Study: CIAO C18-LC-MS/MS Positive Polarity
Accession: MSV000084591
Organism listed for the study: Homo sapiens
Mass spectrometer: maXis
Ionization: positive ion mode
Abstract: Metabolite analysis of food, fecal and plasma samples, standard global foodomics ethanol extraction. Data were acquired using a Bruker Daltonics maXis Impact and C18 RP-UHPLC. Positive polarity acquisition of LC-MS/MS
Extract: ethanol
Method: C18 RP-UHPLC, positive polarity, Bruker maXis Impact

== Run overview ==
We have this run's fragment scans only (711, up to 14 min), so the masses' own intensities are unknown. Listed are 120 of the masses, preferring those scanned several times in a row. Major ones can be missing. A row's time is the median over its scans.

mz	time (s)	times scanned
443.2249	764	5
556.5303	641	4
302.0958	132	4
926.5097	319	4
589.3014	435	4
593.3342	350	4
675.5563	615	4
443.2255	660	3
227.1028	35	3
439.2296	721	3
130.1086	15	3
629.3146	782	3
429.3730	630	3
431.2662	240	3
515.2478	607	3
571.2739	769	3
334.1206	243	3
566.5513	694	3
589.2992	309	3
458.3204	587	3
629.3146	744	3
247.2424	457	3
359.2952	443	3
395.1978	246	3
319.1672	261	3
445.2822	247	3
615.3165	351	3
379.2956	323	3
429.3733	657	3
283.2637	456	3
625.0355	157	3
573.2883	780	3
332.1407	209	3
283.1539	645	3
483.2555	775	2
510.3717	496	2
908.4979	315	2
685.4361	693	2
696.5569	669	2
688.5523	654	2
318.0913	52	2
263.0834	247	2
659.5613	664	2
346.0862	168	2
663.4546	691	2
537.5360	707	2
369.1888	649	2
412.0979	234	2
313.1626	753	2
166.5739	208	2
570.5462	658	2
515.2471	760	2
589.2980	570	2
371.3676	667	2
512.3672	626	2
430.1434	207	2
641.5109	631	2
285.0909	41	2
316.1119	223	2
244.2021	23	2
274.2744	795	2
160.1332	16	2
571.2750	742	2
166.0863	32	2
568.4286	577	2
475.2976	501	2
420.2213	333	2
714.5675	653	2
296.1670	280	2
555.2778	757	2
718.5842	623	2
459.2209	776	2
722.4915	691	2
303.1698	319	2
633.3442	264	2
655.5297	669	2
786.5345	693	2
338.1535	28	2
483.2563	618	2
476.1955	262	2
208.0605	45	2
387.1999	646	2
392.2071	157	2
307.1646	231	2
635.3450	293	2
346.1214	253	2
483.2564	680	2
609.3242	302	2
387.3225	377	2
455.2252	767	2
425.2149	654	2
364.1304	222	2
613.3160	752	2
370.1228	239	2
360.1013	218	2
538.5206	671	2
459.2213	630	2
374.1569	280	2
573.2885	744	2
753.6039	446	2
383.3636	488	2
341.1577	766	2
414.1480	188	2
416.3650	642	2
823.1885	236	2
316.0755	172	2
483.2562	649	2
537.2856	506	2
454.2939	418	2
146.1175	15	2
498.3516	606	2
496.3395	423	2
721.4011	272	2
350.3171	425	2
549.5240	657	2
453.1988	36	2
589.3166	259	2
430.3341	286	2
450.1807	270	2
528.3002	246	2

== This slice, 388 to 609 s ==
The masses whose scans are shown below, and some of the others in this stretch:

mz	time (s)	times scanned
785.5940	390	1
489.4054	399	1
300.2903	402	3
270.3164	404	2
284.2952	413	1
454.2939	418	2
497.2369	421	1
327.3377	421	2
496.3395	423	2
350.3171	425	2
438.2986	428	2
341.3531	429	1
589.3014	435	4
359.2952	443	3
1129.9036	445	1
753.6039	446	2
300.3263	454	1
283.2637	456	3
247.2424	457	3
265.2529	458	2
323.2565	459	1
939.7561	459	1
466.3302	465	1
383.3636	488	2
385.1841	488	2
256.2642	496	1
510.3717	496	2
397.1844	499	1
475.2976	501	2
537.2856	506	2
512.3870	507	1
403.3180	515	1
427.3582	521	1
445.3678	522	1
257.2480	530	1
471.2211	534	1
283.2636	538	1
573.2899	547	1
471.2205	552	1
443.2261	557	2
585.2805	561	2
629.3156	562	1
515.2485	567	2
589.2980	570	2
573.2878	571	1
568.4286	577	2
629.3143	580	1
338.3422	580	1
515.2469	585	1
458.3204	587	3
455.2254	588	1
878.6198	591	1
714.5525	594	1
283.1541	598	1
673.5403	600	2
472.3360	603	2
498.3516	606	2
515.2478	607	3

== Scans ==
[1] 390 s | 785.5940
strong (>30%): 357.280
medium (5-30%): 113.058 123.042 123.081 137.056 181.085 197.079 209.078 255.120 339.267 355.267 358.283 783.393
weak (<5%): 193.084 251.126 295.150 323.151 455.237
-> Composition C48H81O8+; not identified further.
Peak formulas, by exact mass: 357.280 = C24H37O2+ | 339.267 = C24H35O+ | 181.085 = C10H13O3+

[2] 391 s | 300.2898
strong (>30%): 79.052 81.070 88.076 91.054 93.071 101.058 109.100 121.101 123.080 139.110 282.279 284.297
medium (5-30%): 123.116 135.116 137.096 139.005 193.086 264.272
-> Composition C18H38NO2+; not identified further.
Peak formulas, by exact mass: 282.279 = C18H36NO+ loss of H2O | 137.096 = C9H13O+ | 135.116 = C10H15+ | 123.116 = C9H15+ | 121.101 = C9H13+ | 109.100 = C8H13+ | 93.071 = C7H9+ | 91.054 = C7H7+ | 88.076 = C4H10NO+ | 81.070 = C6H9+

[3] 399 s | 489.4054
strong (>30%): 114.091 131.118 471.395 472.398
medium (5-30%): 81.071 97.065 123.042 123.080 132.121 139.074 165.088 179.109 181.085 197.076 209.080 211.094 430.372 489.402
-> Likely formula C30H52N2O3 ([M+H]+, ion C30H53N2O3+). Likely class: Steroids and steroid derivatives.
Chance of each structure for C30H52N2O3 [M+H]+: CC(=O)NCCCCNC(=O)CCC(C)C1CCC2C3CCC4CC(O)CCC4(C)C3CCC12C (in silico) 0.20 | CC(CCC(=O)N1CCN(CCO)CC1)C1CCC2C3CCC4CC(O)CCC4(C)C3CCC12C 0.04 | other 0.76
Peak formulas, by exact mass: 489.402 = precursor | 471.395 = C30H51N2O2+ loss of H2O | 139.074 = C8H11O2+ | 131.118 = C6H15N2O+ | 114.091 = C6H12NO+ | 97.065 = C6H9O+ | 81.071 = C6H9+

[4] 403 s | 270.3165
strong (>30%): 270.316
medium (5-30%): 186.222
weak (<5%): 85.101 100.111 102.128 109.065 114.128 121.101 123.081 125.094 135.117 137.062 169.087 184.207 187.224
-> Composition C18H40N+; not identified further.
Peak formulas, by exact mass: 270.316 = precursor | 186.222 = C12H28N+ loss of C6H12 | 102.128 = C6H16N+ loss of C12H24 | 100.111 = C6H14N+ loss of C12H26

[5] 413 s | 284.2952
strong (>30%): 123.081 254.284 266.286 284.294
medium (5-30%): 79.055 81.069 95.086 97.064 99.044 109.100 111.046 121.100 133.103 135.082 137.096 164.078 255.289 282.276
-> Likely formula C18H37NO ([M+H]+, ion C18H38NO+).

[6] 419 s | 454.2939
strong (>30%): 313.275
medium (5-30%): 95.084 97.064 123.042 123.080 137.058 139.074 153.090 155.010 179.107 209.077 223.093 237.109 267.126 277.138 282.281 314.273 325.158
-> [M+H]+ of LPE 16:0, C21H44NO7P (rule-based lipid annotation).
Peak formulas, by exact mass: 179.107 = C11H15O2+ | 155.010 = C3H8O5P+ | 153.090 = C9H13O2+ | 97.064 = C6H9O+

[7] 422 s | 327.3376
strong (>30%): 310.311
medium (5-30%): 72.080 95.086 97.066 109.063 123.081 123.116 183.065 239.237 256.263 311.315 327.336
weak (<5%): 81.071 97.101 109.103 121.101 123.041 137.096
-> Likely formula C20H42N2O ([M+H]+, ion C20H43N2O+).
Peak formulas, by exact mass: 327.336 = precursor | 310.311 = C20H40NO+ loss of NH3 | 256.263 = C16H34NO+ loss of C4H9N | 239.237 = C16H31O+ loss of C4H12N2 | 123.116 = C9H15+ | 121.101 = C9H13+ | 95.086 = C7H11+ | 72.080 = C4H10N+

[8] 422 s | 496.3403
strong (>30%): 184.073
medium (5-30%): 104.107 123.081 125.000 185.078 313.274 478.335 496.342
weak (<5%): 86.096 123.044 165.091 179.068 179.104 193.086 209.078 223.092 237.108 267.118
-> Lipid: LPC 16:0 (C24H50NO7P, [M+H]+).
Peak formulas, by exact mass: 496.342 = precursor | 313.274 = C19H37O3+ loss of C5H14NO4P | 193.086 = C11H13O3+ | 184.073 = C5H15NO4P+ | 165.091 = C10H13O2+ | 125.000 = C2H6O4P+ | 104.107 = C5H14NO+

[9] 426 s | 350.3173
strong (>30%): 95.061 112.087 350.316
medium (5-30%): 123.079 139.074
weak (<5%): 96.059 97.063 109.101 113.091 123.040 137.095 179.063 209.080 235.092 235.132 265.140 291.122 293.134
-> Likely formula C21H39N3O ([M+H]+, ion C21H40N3O+).
Peak formulas, by exact mass: 350.316 = precursor | 137.095 = C9H13O+ | 112.087 = C5H10N3+ | 95.061 = C5H7N2+

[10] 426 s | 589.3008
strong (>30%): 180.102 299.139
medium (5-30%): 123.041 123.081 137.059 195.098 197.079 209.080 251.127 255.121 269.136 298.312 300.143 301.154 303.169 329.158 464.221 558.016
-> Likely formula C33H40N4O6 ([M+H]+, ion C33H41N4O6+). A better scan would help confirm this.
Chance of each structure for C33H40N4O6 [M+H]+: C=CC1=C(C)C(Cc2[nH]c(Cc3[nH]c(CC4NC(=O)C(C)=C4C=C)c(C)c3CCC(=O)O)c(CCC(=O)O)c2C)NC1=O 0.16 | other 0.84
Peak formulas, by exact mass: 464.221 = C31H30NO3+ | 329.158 = C14H23N3O6+• | 303.169 = C17H23N2O3+ | 301.154 = C17H21N2O3+ | 299.139 = C17H19N2O3+ | 269.136 = C12H19N3O4+• | 255.121 = C11H17N3O4+• | 195.098 = C6H15N2O5+ | 180.102 = C10H14NO2+

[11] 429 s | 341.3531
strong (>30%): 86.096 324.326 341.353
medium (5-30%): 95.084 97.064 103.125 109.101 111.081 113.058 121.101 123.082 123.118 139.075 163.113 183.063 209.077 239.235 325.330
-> Ion formula probably C21H45N2O+. The call may need more than this one scan.
Chance of each structure for C21H44N2O [M+H]+: N-[3-(dimethylamino)propyl]hexadecanamide, CCCCCCCCCCCCCCCC(=O)NCCCN(C)C 0.41 | other 0.59
Peak formulas, by exact mass: 341.353 = precursor | 324.326 = C21H42NO+ loss of NH3 | 123.118 = C9H15+ | 121.101 = C9H13+ | 111.081 = C7H11O+ | 109.101 = C8H13+ | 97.064 = C6H9O+ | 86.096 = C5H12N+

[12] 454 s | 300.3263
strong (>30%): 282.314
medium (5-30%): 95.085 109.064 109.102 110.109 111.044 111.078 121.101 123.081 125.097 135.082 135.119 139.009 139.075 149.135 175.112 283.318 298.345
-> Likely formula C19H41NO ([M+H]+, ion C19H42NO+).
Peak formulas, by exact mass: 282.314 = C19H40N+ loss of H2O | 109.102 = C8H13+ | 95.085 = C7H11+

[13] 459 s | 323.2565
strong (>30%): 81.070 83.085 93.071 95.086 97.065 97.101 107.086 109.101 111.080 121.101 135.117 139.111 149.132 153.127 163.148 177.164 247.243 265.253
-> Ion formula probably C18H36NaO3+.
Chance of each structure for C18H36O3 [M+Na]+: 18-hydroxyoctadecanoic acid, O=C(O)CCCCCCCCCCCCCCCCCO 0.24 | 10(S)-Hydroxyoctadecanoic acid, CCCCCCCCC(O)CCCCCCCCC(=O)O 0.11 | 9-hydroxy-octadecanoate, CCCCCCCCCC(O)CCCCCCCC(=O)O 0.04 | 11-Hydroxystearic acid, CCCCCCCC(O)CCCCCCCCCC(=O)O 0.04 | other 0.57
Peak formulas, by exact mass: 265.253 = C18H33O+ | 247.243 = C18H31+ | 177.164 = C13H21+ | 163.148 = C12H19+ | 153.127 = C10H17O+ | 149.132 = C11H17+ | 139.111 = C9H15O+ | 135.117 = C10H15+ | 121.101 = C9H13+ | 111.080 = C7H11O+ | 109.101 = C8H13+ | 107.086 = C8H11+ | 97.101 = C7H13+ | 97.065 = C6H9O+ | 95.086 = C7H11+ | 93.071 = C7H9+ | 83.085 = C6H11+ | 81.070 = C6H9+

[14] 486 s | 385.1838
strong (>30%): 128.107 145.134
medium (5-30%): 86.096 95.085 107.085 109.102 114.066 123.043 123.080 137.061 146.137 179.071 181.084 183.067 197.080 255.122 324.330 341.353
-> Tentative formulas, best first: C15H25N6O6+, score 0.12. Fragments with one fitting formula: 145.134 C7H17N2O+, 128.107 C7H14NO+, 114.066 C4H8N3O+, 109.102 C8H13+, 107.085 C8H11+, 95.085 C7H11+, 86.096 C5H12N+. Commonly read as 86.096 (leucine or isoleucine immonium), though other structures fit.

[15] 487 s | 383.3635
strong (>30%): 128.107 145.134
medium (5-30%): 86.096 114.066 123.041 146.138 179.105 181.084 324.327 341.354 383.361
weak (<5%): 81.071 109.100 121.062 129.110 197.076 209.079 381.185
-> Tentative formulas, best first: C23H47N2O2+, score 0.23. Fragments with one fitting formula: 145.134 C7H17N2O+, 128.107 C7H14NO+, 114.066 C4H8N3O+, 86.096 C5H12N+. Commonly read as 86.096 (leucine or isoleucine immonium), though other structures fit.

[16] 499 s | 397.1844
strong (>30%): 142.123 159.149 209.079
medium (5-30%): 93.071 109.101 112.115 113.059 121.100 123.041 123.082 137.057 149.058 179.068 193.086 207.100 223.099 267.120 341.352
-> Fragments with one fitting formula: 142.123 C8H16NO+, 109.101 C8H13+.

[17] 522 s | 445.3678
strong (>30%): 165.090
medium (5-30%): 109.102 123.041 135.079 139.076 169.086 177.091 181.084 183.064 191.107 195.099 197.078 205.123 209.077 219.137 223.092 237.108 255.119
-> Ion formula probably C29H49O3+.
Peak formulas, by exact mass: 219.137 = C14H19O2+ | 191.107 = C12H15O2+ | 177.091 = C11H13O2+ | 169.086 = C9H13O3+ | 165.090 = C10H13O2+ | 139.076 = C8H11O2+ | 135.079 = C9H11O+ | 109.102 = C8H13+

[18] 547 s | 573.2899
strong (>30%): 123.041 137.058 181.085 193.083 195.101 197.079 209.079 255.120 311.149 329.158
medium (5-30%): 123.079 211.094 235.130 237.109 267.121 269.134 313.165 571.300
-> Unassigned.

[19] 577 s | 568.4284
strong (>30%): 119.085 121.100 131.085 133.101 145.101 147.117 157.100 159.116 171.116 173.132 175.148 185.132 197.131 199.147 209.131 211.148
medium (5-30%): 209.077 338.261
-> Fragments with one fitting formula: 173.132 C13H17+, 171.116 C13H15+, 157.100 C12H13+, 147.117 C11H15+, 145.101 C11H13+, 133.101 C10H13+, 131.085 C10H11+, 119.085 C9H11+.

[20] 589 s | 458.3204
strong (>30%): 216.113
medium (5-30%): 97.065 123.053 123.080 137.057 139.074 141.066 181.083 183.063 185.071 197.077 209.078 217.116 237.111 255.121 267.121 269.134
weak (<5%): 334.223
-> Fragments with one fitting formula: 141.066 C6H9N2O2+, 97.065 C6H9O+.

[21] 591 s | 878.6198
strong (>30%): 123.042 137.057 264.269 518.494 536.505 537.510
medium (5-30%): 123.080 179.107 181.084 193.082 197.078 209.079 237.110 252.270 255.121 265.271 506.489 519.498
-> No annotation.

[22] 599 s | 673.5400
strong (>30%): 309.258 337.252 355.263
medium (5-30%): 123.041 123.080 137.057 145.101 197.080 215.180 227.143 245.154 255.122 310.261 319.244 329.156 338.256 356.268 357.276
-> Ion formula probably C42H73O6+. Another ion of the same compound would help confirm this.
Peak formulas, by exact mass: 355.263 = C24H35O2+ | 337.252 = C24H33O+ | 309.258 = C23H33+ | 255.122 = C13H19O5+ | 245.154 = C16H21O2+ | 227.143 = C16H19O+ | 215.180 = C16H23+ | 145.101 = C11H13+

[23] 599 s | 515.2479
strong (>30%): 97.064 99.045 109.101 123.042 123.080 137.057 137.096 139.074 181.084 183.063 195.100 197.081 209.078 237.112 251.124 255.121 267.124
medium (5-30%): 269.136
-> Ion formula probably C21H35N6O9+. The call may need more than this one scan.
Peak formulas, by exact mass: 269.136 = C10H17N6O3+ | 255.121 = C9H15N6O3+ | 251.124 = C9H19N2O6+ | 237.112 = C13H17O4+ | 195.100 = C7H11N6O+ | 183.063 = C7H9N3O3+• | 181.084 = C6H9N6O+ | 139.074 = C6H9N3O+• | 137.096 = C9H13O+ | 109.101 = C8H13+ | 99.045 = C5H7O2+ | 97.064 = C6H9O+

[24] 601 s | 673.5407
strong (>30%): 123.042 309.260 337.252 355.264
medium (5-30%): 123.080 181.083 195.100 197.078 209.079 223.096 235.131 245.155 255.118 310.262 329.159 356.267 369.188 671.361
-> Ion formula probably C42H73O6+. Another ion of the same compound would help confirm this.

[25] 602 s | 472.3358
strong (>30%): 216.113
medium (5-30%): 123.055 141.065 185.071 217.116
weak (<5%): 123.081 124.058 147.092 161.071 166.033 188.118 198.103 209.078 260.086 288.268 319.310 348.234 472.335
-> Fragments with one fitting formula: 141.065 C6H9N2O2+.

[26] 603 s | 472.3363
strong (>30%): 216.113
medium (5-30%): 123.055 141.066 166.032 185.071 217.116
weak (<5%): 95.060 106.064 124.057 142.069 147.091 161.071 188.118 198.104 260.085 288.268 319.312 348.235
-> Fragments with one fitting formula: 141.066 C6H9N2O2+, 123.055 C6H7N2O+.

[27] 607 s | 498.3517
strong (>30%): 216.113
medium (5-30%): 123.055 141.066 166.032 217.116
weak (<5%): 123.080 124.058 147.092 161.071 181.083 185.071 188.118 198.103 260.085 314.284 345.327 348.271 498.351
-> Fragments with one fitting formula: 141.066 C6H9N2O2+, 123.055 C6H7N2O+.

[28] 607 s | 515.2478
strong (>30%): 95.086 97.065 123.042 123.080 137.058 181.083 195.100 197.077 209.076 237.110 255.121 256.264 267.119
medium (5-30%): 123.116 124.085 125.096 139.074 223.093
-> Ion formula probably C21H35N6O9+. The call may need more than this one scan.
Peak formulas, by exact mass: 255.121 = C11H17N3O4+• | 237.110 = C9H13N6O2+ | 195.100 = C9H13N3O2+• | 181.083 = C6H9N6O+ | 139.074 = C6H9N3O+• | 125.096 = C8H13O+ | 97.065 = C6H9O+ | 95.086 = C7H11+

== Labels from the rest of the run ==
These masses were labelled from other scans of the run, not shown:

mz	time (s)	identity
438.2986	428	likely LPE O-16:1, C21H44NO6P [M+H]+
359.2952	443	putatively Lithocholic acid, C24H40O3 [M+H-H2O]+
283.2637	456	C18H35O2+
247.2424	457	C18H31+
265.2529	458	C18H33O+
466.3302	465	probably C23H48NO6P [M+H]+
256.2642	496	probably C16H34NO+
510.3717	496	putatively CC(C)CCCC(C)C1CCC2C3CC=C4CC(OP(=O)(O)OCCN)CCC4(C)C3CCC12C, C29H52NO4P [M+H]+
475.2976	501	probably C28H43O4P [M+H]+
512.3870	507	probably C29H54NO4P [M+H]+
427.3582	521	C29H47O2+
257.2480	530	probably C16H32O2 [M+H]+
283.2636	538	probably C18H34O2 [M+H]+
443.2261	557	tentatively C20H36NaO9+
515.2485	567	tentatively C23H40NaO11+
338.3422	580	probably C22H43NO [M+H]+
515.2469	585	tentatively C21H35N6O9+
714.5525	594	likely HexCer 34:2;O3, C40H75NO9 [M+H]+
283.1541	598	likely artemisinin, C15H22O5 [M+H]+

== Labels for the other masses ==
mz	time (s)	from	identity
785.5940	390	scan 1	C48H81O8+
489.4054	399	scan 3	probably C30H52N2O3 [M+H]+
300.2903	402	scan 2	C18H38NO2+
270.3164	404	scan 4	C18H40N+
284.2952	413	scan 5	probably C18H37NO [M+H]+
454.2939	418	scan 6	LPE 16:0, C21H44NO7P [M+H]+
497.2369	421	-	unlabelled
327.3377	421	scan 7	probably C20H42N2O [M+H]+
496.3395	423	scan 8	LPC 16:0, C24H50NO7P [M+H]+
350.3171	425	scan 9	probably C21H39N3O [M+H]+
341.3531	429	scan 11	tentatively C21H45N2O+
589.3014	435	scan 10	probably C33H40N4O6 [M+H]+
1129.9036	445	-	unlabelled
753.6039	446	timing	probably [2M+H]+ of the molecule that gives 359.2952 (putatively Lithocholic acid)
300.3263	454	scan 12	probably C19H41NO [M+H]+
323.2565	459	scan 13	tentatively C18H36NaO3+
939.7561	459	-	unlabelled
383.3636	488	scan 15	unlabelled
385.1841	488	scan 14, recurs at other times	unlabelled (perhaps background, or a peak's tail)
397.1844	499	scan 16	unlabelled
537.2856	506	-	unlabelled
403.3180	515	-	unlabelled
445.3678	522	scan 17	tentatively C29H49O3+
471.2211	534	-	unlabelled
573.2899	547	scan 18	unlabelled
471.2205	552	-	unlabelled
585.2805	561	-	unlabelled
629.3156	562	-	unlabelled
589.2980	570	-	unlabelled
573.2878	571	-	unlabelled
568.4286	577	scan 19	unlabelled
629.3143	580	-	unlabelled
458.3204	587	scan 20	unlabelled
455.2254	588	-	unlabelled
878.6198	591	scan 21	unlabelled
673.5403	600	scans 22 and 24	tentatively C42H73O6+
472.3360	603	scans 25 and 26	unlabelled
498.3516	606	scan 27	unlabelled
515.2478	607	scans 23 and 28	tentatively C21H35N6O9+

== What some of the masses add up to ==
- At 443 s, 2 masses probably come from one molecule, putatively Lithocholic acid (C24H40O3): 359.2952 [M+H-H2O]+ and 753.6039 [2M+H]+.